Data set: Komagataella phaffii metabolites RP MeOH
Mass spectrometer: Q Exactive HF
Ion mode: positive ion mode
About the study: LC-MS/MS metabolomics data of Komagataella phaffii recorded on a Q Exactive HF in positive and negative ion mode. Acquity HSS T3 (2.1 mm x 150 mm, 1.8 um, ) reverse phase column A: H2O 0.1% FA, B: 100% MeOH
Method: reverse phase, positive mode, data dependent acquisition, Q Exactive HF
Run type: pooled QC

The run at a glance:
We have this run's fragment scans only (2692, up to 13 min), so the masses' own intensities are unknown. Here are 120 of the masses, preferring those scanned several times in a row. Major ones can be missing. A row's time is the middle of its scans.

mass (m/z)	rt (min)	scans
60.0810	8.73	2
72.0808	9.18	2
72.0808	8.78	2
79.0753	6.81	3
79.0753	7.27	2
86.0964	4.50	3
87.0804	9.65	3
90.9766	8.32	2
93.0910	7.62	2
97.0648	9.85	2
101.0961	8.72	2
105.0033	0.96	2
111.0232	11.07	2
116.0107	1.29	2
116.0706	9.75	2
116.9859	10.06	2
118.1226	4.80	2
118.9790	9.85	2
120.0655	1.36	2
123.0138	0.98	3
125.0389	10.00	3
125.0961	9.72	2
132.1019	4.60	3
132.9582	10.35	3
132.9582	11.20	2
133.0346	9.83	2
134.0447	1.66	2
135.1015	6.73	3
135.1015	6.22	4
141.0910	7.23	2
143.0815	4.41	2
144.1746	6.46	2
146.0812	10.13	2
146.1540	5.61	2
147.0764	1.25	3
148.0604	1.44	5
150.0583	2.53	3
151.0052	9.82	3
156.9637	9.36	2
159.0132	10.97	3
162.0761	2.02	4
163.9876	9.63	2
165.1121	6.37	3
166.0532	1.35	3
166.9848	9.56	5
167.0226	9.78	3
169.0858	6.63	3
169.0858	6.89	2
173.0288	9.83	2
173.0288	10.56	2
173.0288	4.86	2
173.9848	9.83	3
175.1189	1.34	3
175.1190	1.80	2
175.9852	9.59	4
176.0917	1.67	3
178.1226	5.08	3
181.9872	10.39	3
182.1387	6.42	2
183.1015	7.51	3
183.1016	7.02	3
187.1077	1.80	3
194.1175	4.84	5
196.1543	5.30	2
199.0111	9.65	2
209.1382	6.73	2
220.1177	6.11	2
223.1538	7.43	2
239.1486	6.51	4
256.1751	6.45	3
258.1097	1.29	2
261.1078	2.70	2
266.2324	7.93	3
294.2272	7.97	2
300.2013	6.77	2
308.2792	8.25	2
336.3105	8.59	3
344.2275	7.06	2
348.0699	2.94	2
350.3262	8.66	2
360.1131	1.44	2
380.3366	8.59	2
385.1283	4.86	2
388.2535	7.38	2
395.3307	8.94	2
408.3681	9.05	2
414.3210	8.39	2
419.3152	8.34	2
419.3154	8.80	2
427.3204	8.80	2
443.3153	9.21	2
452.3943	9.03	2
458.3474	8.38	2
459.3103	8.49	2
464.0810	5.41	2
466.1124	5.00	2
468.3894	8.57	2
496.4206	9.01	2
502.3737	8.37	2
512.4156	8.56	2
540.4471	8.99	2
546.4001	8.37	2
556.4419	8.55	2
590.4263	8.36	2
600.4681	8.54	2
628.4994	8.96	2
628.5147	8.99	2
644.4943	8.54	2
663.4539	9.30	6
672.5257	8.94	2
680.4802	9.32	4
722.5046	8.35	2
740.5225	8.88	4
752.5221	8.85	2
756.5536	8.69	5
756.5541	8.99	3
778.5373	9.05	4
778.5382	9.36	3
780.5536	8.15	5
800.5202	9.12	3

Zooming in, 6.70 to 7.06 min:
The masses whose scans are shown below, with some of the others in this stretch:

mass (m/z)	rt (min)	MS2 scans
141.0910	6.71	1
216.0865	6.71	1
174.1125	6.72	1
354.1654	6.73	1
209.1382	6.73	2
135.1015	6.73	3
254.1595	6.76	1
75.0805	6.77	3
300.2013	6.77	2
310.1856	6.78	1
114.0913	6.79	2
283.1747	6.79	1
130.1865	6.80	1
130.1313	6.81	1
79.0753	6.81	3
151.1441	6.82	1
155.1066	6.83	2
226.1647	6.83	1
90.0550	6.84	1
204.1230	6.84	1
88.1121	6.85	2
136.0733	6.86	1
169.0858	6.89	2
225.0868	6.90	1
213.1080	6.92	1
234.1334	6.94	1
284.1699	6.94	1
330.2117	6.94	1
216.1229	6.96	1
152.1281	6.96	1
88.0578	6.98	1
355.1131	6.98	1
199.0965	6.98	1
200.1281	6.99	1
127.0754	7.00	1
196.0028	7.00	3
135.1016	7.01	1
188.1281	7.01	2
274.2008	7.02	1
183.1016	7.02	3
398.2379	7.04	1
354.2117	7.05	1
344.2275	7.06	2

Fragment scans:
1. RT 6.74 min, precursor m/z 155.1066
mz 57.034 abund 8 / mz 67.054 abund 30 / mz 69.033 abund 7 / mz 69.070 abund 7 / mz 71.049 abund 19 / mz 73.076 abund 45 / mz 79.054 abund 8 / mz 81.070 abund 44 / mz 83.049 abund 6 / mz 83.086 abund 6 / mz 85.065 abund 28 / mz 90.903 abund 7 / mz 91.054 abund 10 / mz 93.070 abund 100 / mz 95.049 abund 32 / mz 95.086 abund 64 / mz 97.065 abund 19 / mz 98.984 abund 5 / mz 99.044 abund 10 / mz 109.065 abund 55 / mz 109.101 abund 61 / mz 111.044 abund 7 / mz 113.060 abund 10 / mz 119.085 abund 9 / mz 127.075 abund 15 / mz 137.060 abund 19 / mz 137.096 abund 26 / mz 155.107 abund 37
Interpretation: Ion C9H15O2+, likely [M+H]+ of C9H14O2; structure open.
Annotated peaks:
  57.034: C3H5O+ (C6H10O lost)
  67.054: C5H7+ (C4H8O2 lost)
  69.033: C4H5O+ (C5H10O lost)
  69.070: C5H9+ (C4H6O2 lost)
  71.049: C4H7O+ (C5H8O lost)
  79.054: C6H7+ (C3H8O2 lost)
  81.070: C6H9+ (C3H6O2 lost)
  83.049: C5H7O+ (C4H8O lost)
  83.086: C6H11+ (C3H4O2 lost)
  85.065: C5H9O+ (C4H6O lost)
  91.054: C7H7+
  93.070: C7H9+ (C2H6O2 lost)
  95.049: C6H7O+ (C3H8O lost)
  95.086: C7H11+ (C2H4O2 lost)
  97.065: C6H9O+ (C3H6O lost)
  99.044: C5H7O2+ (C4H8 lost)
  109.065: C7H9O+ (C2H6O lost)
  109.101: C8H13+ (CH2O2 lost)
  111.044: C6H7O2+ (C3H8 lost)
  113.060: C6H9O2+ (C3H6 lost)
  119.085: C9H11+ (2 H2O lost)
  127.075: C7H11O2+ (C2H4 lost)
  137.096: C9H13O+ (H2O lost)
  155.107: C9H15O2+ (precursor)

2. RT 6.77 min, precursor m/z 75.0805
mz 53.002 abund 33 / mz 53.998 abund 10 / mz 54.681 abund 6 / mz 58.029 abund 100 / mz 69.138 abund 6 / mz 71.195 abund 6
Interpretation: Best ion formula, uncertain: C4H11O+.

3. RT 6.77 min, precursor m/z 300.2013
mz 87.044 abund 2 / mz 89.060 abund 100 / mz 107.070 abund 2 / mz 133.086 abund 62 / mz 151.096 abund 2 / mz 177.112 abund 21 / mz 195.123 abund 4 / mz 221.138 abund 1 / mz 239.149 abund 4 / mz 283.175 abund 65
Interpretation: [M+NH4]+ of C12H26O7: Hexaethylene glycol, OCCOCCOCCOCCOCCOCCO. Likely class: Organooxygen compounds.
Annotated peaks:
  89.060: C4H9O2+ (piece *CCOCCO)
  133.086: C6H13O3+ (piece *CCOCCOCCO)
  195.123: C8H19O5+ (piece *OCCOCCOCCOCCO)
  239.149: C10H23O6+ (piece *OCCOCCOCCOCCOCCO)
  283.175: C12H27O7+ (NH3 lost)
Ranked candidates for C12H26O7 [M+NH4]+:
  Hexaethylene glycol, OCCOCCOCCOCCOCCOCCO: 0.95
  none of these: 0.05

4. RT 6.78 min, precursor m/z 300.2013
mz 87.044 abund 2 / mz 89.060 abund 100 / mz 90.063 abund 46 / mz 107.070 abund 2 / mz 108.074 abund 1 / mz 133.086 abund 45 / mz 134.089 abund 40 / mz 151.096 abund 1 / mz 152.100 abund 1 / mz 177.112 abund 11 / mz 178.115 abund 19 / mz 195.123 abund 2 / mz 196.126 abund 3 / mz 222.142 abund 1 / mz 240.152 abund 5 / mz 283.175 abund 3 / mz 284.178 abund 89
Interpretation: Likely Hexaethylene glycol, OCCOCCOCCOCCOCCOCCO (C12H26O7, [M+NH4]+). Much of the strong signal is not assigned to this ion.

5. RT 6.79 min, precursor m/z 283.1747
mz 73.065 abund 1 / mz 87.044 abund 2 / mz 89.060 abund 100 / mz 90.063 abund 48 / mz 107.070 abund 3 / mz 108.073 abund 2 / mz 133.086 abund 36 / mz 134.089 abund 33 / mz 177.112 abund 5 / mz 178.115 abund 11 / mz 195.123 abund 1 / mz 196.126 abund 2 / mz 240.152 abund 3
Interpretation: Elutes with scan 3, and together they fit one molecule, C12H26O7, as [M+NH4]+ there and [M+H]+ here. Likely Hexaethylene glycol, OCCOCCOCCOCCOCCOCCO (C12H26O7, [M+H]+). Likely class: Organooxygen compounds.
Annotated peaks:
  89.060: C4H9O2+ (piece *CCOCCO)
  133.086: C6H13O3+ (piece *CCOCCOCCO)
  177.112: C8H17O4+ (piece *CCOCCOCCOCCO)
Ranked candidates for C12H26O7 [M+H]+:
  Hexaethylene glycol, OCCOCCOCCOCCOCCOCCO: 0.88
  none of these: 0.12

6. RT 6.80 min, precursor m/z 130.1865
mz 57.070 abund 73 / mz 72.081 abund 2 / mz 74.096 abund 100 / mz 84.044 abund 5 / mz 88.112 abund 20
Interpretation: Unknown.

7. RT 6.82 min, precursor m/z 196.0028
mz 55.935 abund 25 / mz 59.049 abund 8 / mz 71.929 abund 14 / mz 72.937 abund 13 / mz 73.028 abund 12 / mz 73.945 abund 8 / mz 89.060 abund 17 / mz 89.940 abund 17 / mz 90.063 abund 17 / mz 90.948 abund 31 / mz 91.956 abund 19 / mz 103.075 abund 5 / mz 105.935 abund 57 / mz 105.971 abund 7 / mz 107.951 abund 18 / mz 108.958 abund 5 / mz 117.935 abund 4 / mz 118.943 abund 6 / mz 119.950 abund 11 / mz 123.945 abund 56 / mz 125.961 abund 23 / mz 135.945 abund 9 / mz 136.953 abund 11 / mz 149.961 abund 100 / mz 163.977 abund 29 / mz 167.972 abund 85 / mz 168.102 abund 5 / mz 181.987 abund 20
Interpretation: Likely inorganic or metal-containing ion.

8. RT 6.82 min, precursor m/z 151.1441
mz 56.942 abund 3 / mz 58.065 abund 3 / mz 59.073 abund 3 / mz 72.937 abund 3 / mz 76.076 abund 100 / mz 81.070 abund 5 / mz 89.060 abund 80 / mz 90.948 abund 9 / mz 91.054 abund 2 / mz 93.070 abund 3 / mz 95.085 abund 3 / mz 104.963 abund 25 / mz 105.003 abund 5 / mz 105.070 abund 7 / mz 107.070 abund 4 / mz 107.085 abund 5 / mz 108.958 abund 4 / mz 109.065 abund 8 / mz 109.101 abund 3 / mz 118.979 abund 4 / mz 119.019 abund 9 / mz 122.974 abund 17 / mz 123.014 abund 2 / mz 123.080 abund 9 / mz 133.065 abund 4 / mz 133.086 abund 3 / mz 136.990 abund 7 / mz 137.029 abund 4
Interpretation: Best ion formula, uncertain: C6H19N2O2+. Another ion of the same compound would help confirm this. Much of the strong signal is not assigned to this ion.

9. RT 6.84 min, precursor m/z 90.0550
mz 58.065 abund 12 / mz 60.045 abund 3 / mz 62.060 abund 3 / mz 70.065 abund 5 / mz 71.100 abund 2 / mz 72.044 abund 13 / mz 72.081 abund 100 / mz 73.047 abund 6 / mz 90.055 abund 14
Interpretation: Composition C3H8NO2+; not identified further.

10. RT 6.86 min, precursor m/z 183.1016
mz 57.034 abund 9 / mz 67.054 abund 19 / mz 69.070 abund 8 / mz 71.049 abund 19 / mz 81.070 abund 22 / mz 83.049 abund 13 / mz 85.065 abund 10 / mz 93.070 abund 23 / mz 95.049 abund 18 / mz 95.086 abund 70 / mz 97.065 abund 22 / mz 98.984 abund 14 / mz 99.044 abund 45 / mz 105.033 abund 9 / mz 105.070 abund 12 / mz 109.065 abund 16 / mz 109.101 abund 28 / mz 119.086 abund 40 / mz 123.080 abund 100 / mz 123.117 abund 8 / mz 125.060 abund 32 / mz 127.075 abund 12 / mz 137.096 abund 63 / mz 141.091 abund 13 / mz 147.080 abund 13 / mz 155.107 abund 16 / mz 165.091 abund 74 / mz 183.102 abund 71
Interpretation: Composition C10H15O3+; not identified further.
Annotated peaks:
  57.034: C3H5O+
  67.054: C5H7+
  69.070: C5H9+
  71.049: C4H7O+
  81.070: C6H9+
  83.049: C5H7O+
  85.065: C5H9O+ (C5H6O2 lost)
  93.070: C7H9+ (C3H6O3 lost)
  95.049: C6H7O+ (C4H8O2 lost)
  95.086: C7H11+ (C3H4O3 lost)
  97.065: C6H9O+ (C4H6O2 lost)
  99.044: C5H7O2+ (C5H8O lost)
  105.033: C7H5O+
  105.070: C8H9+ (C2H6O3 lost)
  109.065: C7H9O+ (C3H6O2 lost)
  109.101: C8H13+ (C2H2O3 lost)
  119.086: C9H11+ (CH2O2 + H2O lost)
  123.080: C8H11O+ (C2H4O2 lost)
  125.060: C7H9O2+ (C3H6O lost)
  127.075: C7H11O2+ (C3H4O lost)
  137.096: C9H13O+ (CH2O2 lost)
  141.091: C8H13O2+ (C2H2O lost)
  147.080: C10H11O+ (2 H2O lost)
  155.107: C9H15O2+ (CO lost)
  165.091: C10H13O2+ (H2O lost)
  183.102: C10H15O3+ (precursor)

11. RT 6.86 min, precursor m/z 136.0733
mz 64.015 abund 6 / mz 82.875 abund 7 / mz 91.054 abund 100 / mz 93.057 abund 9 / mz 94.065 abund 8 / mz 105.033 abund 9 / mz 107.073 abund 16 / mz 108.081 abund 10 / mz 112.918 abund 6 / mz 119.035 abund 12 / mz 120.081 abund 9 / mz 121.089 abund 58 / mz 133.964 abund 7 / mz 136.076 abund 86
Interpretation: Composition C6H11NNaO+; not identified further. Another ion of the same compound would help confirm this.

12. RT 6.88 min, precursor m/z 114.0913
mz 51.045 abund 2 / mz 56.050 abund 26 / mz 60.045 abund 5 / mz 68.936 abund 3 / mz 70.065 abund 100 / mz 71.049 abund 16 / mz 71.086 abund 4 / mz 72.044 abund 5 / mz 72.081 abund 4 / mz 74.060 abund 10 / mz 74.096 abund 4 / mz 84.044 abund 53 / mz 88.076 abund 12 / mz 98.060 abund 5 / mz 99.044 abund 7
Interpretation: Composition C6H12NO+; not identified further.
Annotated peaks:
  56.050: C3H6N+ (C3H6O lost)
  60.045: C2H6NO+ (C4H6 lost)
  70.065: C4H8N+ (C2H4O lost)
  71.049: C4H7O+ (C2H5N lost)
  71.086: C5H11+ (HNCO lost)
  72.044: C3H6NO+ (C3H6 lost)
  72.081: C4H10N+ (C2H2O lost)
  74.060: C3H8NO+ (C3H4 lost)
  84.044: C4H6NO+ (C2H6 lost)
  88.076: C4H10NO+ (C2H2 lost)
  98.060: C5H8NO+ (CH4 lost)

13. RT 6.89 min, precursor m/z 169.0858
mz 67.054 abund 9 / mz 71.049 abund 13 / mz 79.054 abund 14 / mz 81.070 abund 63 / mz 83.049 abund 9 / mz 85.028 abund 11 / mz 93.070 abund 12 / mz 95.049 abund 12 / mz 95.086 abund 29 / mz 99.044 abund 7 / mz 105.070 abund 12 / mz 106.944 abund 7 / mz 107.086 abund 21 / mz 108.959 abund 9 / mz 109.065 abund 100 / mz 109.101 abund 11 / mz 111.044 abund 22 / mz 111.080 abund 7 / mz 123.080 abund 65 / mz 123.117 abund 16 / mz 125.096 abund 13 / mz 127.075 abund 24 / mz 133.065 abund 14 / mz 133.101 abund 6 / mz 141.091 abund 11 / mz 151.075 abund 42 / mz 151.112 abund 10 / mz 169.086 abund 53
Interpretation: Composition C9H13O3+; not identified further.
Annotated peaks:
  67.054: C5H7+
  71.049: C4H7O+ (C5H6O2 lost)
  79.054: C6H7+ (C3H6O3 lost)
  81.070: C6H9+ (C3H4O3 lost)
  83.049: C5H7O+ (C4H6O2 lost)
  85.028: C4H5O2+ (C5H8O lost)
  93.070: C7H9+ (C2H4O3 lost)
  95.049: C6H7O+ (C3H6O2 lost)
  95.086: C7H11+ (C2H2O3 lost)
  99.044: C5H7O2+ (C4H6O lost)
  105.070: C8H9+ (CH2O2 + H2O lost)
  107.086: C8H11+ (CH2O3 lost)
  109.065: C7H9O+ (C2H4O2 lost)
  111.044: C6H7O2+ (C3H6O lost)
  111.080: C7H11O+ (C2H2O2 lost)
  123.080: C8H11O+ (CH2O2 lost)
  125.096: C8H13O+ (CO2 lost)
  127.075: C7H11O2+ (C2H2O lost)
  133.065: C9H9O+ (2 H2O lost)
  141.091: C8H13O2+ (CO lost)
  151.075: C9H11O2+ (H2O lost)
  169.086: C9H13O3+ (precursor)

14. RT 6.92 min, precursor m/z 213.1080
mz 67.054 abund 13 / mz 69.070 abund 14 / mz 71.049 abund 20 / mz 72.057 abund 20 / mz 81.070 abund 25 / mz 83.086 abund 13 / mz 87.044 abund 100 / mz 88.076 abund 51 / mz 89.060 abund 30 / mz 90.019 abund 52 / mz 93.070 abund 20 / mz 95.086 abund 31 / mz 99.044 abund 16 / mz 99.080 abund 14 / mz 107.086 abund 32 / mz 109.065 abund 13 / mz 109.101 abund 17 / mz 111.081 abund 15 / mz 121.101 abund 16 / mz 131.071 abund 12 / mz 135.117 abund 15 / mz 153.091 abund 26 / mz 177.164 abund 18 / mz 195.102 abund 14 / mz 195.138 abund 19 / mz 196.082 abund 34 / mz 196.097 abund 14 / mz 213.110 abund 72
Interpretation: Mass differences fit NH3 to 196.082. Candidate ion formulas, none certain: C6H17N2O6+, score 0.82. Under C6H17N2O6+: peaks explained: 196.082 C6H14NO6+, 99.044 C5H7O2+, 90.019 C2H4NO3+, 89.060 C4H9O2+, 88.076 C4H10NO+, 87.044 C4H7O2+, 71.049 C4H7O+, 69.070 C5H9+, 67.054 C5H7+.

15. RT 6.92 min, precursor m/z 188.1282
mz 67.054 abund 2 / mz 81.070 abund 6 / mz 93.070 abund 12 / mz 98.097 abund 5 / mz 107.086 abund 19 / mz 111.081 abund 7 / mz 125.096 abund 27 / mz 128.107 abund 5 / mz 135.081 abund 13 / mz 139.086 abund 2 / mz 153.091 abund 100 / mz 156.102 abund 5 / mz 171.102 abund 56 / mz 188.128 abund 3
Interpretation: Composition C9H18NO3+; not identified further. Likely class: Lactones.
Annotated peaks:
  81.070: C6H9+
  93.070: C7H9+
  107.086: C8H11+
  111.081: C7H11O+ (C2H7NO2 lost)
  125.096: C8H13O+ (CH5NO2 lost)
  135.081: C9H11O+ (2 H2O + NH3 lost)
  153.091: C9H13O2+ (H2O + NH3 lost)
  156.102: C8H14NO2+ (CH4O lost)
  171.102: C9H15O3+ (NH3 lost)
  188.128: C9H18NO3+ (precursor)

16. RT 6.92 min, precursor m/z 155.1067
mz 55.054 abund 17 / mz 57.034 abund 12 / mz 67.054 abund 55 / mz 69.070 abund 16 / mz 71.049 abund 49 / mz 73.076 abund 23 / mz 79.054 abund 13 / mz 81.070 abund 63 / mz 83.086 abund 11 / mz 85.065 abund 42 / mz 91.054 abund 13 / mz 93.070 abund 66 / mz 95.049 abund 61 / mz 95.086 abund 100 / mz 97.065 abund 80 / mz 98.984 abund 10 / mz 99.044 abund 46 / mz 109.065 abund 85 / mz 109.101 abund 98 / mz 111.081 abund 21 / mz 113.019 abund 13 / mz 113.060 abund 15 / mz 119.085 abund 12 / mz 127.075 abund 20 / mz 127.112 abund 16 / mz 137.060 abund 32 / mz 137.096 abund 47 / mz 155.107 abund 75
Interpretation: Composition C9H15O2+; not identified further.
Annotated peaks:
  55.054: C4H7+
  57.034: C3H5O+ (C6H10O lost)
  67.054: C5H7+ (C4H8O2 lost)
  69.070: C5H9+ (C4H6O2 lost)
  71.049: C4H7O+ (C5H8O lost)
  79.054: C6H7+ (C3H8O2 lost)
  81.070: C6H9+ (C3H6O2 lost)
  83.086: C6H11+ (C3H4O2 lost)
  85.065: C5H9O+ (C4H6O lost)
  91.054: C7H7+
  93.070: C7H9+ (C2H6O2 lost)
  95.049: C6H7O+ (C3H8O lost)
  95.086: C7H11+ (C2H4O2 lost)
  97.065: C6H9O+ (C3H6O lost)
  99.044: C5H7O2+ (C4H8 lost)
  109.065: C7H9O+ (C2H6O lost)
  109.101: C8H13+ (CH2O2 lost)
  111.081: C7H11O+ (C2H4O lost)
  113.060: C6H9O2+ (C3H6 lost)
  119.085: C9H11+ (2 H2O lost)
  127.075: C7H11O2+ (C2H4 lost)
  127.112: C8H15O+ (CO lost)
  137.096: C9H13O+ (H2O lost)
  155.107: C9H15O2+ (precursor)

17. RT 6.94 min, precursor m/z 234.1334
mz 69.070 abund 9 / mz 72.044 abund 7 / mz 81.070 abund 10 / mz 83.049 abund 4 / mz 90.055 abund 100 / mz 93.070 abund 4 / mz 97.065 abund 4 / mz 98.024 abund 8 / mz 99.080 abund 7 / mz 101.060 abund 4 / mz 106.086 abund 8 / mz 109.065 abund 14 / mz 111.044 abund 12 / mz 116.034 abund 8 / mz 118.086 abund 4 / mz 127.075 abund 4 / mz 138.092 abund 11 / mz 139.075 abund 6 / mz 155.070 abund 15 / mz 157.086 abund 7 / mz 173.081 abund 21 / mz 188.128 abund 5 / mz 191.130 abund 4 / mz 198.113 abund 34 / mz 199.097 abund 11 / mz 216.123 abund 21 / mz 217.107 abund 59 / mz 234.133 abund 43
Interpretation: Composition C10H20NO5+; not identified further.
Annotated peaks:
  69.070: C5H9+
  72.044: C3H6NO+
  81.070: C6H9+
  90.055: C3H8NO2+
  98.024: C4H4NO2+
  99.080: C6H11O+
  101.060: C5H9O2+
  106.086: C4H12NO2+
  109.065: C7H9O+
  111.044: C6H7O2+
  116.034: C4H6NO3+
  127.075: C7H11O2+
  138.092: C8H12NO+
  139.075: C8H11O2+
  155.070: C8H11O3+
  157.086: C8H13O3+ (C2H7NO2 lost)
  173.081: C8H13O4+ (C2H7NO lost)
  188.128: C9H18NO3+ (CH2O2 lost)
  198.113: C10H16NO3+ (2 H2O lost)
  199.097: C10H15O4+ (H2O + NH3 lost)
  216.123: C10H18NO4+ (H2O lost)
  217.107: C10H17O5+ (NH3 lost)
  234.133: C10H20NO5+ (precursor)

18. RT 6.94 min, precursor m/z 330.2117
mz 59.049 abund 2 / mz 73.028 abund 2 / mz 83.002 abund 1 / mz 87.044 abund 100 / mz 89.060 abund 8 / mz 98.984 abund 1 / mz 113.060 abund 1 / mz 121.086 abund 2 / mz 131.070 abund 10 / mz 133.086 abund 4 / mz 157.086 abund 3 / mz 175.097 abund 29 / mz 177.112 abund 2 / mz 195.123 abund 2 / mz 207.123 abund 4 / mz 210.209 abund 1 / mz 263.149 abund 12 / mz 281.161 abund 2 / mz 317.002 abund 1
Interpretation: Fragments with one fitting formula: 131.070 C6H11O3+, 89.060 C4H9O2+, 87.044 C4H7O2+.

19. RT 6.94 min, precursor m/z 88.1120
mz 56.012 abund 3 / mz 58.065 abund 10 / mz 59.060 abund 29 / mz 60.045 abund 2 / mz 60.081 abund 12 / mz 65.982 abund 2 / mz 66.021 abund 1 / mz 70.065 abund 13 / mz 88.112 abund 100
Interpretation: Ion C5H14N+, likely [M+H]+ of C5H13N; structure open.

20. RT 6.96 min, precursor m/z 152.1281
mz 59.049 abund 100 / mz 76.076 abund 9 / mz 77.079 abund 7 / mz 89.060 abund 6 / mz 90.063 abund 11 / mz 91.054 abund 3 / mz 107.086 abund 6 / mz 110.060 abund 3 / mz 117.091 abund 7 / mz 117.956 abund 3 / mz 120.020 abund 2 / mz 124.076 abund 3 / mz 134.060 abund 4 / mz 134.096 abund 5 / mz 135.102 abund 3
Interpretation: Ion C6H18NO3+, likely [M+NH4]+ of C6H14O3; structure open. Likely class: Organooxygen compounds.
Annotated peaks:
  59.049: C3H7O+
  89.060: C4H9O2+
  117.091: C6H13O2+ (H2O + NH3 lost)
Ranked candidates for C6H14O3 [M+NH4]+:
  1,1'-oxydi-2-propanol, CC(O)COCC(C)O: 0.04
  poly(propylene glycol) macromolecule, CC(O)COC(C)CO: 0.04
  2-(1-hydroxypropan-2-yloxy)propan-1-ol, CC(CO)OC(C)CO: 0.03
  none of these: 0.89

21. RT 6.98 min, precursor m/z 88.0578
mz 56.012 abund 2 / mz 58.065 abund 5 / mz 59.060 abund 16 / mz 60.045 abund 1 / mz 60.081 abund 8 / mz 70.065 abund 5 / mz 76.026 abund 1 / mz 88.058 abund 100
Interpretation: No annotation.

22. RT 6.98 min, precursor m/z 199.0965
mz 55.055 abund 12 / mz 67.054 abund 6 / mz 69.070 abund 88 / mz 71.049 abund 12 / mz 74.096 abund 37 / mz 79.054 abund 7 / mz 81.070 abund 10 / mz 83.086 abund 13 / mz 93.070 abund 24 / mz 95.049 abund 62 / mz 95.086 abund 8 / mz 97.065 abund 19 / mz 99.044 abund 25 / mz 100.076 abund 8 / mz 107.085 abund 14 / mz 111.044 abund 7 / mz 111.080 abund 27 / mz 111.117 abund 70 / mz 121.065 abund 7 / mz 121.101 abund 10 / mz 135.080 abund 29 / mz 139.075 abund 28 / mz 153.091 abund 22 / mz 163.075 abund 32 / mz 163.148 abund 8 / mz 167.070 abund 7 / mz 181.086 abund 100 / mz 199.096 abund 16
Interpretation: Ion C10H15O4+, likely [M+H]+ of C10H14O4; structure open.
Annotated peaks:
  55.055: C4H7+
  67.054: C5H7+
  69.070: C5H9+
  71.049: C4H7O+
  79.054: C6H7+
  81.070: C6H9+
  83.086: C6H11+
  93.070: C7H9+
  95.049: C6H7O+
  95.086: C7H11+
  97.065: C6H9O+
  99.044: C5H7O2+
  107.085: C8H11+ (C2H4O4 lost)
  111.044: C6H7O2+ (C4H8O2 lost)
  111.080: C7H11O+ (C3H4O3 lost)
  111.117: C8H15+ (C2O4 lost)
  121.065: C8H9O+ (C2H6O3 lost)
  121.101: C9H13+ (CH2O4 lost)
  135.080: C9H11O+ (CH2O2 + H2O lost)
  139.075: C8H11O2+ (C2H4O2 lost)
  153.091: C9H13O2+ (CH2O2 lost)
  163.075: C10H11O2+ (2 H2O lost)
  167.070: C9H11O3+ (CH4O lost)
  181.086: C10H13O3+ (H2O lost)
  199.096: C10H15O4+ (precursor)

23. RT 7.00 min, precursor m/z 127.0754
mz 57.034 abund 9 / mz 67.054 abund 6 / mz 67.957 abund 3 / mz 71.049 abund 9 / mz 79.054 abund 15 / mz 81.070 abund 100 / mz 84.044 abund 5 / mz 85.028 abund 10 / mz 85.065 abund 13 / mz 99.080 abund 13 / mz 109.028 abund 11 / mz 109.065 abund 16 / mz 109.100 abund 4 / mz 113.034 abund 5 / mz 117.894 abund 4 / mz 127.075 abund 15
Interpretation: Ion C7H11O2+, likely [M+H]+ of C7H10O2; structure open.
Annotated peaks:
  57.034: C3H5O+ (C4H6O lost)
  67.054: C5H7+ (C2H4O2 lost)
  71.049: C4H7O+ (C3H4O lost)
  79.054: C6H7+ (CH4O2 lost)
  81.070: C6H9+ (CH2O2 lost)
  85.028: C4H5O2+ (C3H6 lost)
  85.065: C5H9O+ (C2H2O lost)
  99.080: C6H11O+ (CO lost)
  109.065: C7H9O+ (H2O lost)
  127.075: C7H11O2+ (precursor)
Ranked candidates for C7H10O2 [M+H]+:
  2-methylhex-2-enedial, CC(C=O)=CCCC=O: 0.11
  none of these: 0.89

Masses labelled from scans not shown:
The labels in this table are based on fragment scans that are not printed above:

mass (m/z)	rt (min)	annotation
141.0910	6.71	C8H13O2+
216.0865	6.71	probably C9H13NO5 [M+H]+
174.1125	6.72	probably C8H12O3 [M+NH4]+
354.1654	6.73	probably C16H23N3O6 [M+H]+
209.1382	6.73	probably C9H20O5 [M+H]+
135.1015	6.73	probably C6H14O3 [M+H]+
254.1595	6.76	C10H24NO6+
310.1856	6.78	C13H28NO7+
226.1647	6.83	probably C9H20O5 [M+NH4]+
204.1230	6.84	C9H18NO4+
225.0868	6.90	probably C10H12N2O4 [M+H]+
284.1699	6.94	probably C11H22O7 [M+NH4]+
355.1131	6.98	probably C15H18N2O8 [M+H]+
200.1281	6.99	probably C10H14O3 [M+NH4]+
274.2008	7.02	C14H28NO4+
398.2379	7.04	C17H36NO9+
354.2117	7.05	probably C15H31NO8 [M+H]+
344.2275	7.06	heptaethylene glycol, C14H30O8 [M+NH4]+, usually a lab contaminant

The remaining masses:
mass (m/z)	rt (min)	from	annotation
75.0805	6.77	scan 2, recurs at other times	tentatively C4H11O+ (perhaps background, or a peak's tail)
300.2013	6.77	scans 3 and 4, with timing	probably [M+NH4]+ of the molecule that gives 283.1747 (likely Hexaethylene glycol), usually a lab contaminant
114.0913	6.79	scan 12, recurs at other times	C6H12NO+ (perhaps background, or a peak's tail)
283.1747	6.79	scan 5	likely Hexaethylene glycol, C12H26O7 [M+H]+, usually a lab contaminant
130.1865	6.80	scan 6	unassigned
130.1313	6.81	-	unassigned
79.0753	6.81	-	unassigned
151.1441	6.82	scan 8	tentatively C6H19N2O2+ (the spectrum may be mixed)
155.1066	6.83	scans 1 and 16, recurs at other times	probably C9H14O2 [M+H]+ (perhaps background, or a peak's tail)
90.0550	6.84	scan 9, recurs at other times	probably C3H8NO2+ (perhaps background, or a peak's tail)
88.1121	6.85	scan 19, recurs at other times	probably C5H13N [M+H]+ (perhaps background, or a peak's tail)
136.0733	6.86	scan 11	probably C6H11NNaO+
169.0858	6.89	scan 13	C9H13O3+
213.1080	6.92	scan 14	unassigned
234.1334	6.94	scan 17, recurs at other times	C10H20NO5+ (perhaps background, or a peak's tail)
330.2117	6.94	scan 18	unassigned
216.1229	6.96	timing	probably [M+NH4]+ of the molecule that gives 199.0965 (C10H14O4)
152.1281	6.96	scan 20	probably C6H14O3 [M+NH4]+
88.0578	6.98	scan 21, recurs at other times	unassigned (perhaps background, or a peak's tail)
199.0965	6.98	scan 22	probably C10H14O4 [M+H]+
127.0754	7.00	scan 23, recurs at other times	probably C7H10O2 [M+H]+ (perhaps background, or a peak's tail)
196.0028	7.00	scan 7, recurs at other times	probably an inorganic or metal-containing ion (perhaps background, or a peak's tail)
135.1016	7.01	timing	probably [M+H]+ of the molecule that gives 152.1281 (C6H14O3)
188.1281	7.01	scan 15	C9H18NO3+
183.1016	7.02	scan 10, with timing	probably [M+H]+ of the molecule that gives 200.1281 (C10H14O3)

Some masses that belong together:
- At 6.79 min, 2 masses probably come from one molecule, likely Hexaethylene glycol (C12H26O7), usually a lab contaminant: 283.1747 [M+H]+ and 300.2013 [M+NH4]+.
- At 6.96 min, 2 masses probably come from one molecule, C6H14O3: 152.1281 [M+NH4]+ and 135.1016 [M+H]+.
- At 6.98 min, 2 masses probably come from one molecule, C10H14O4: 199.0965 [M+H]+ and 216.1229 [M+NH4]+.
- At 6.99 min, 2 masses probably come from one molecule, C10H14O3: 200.1281 [M+NH4]+ and 183.1016 [M+H]+.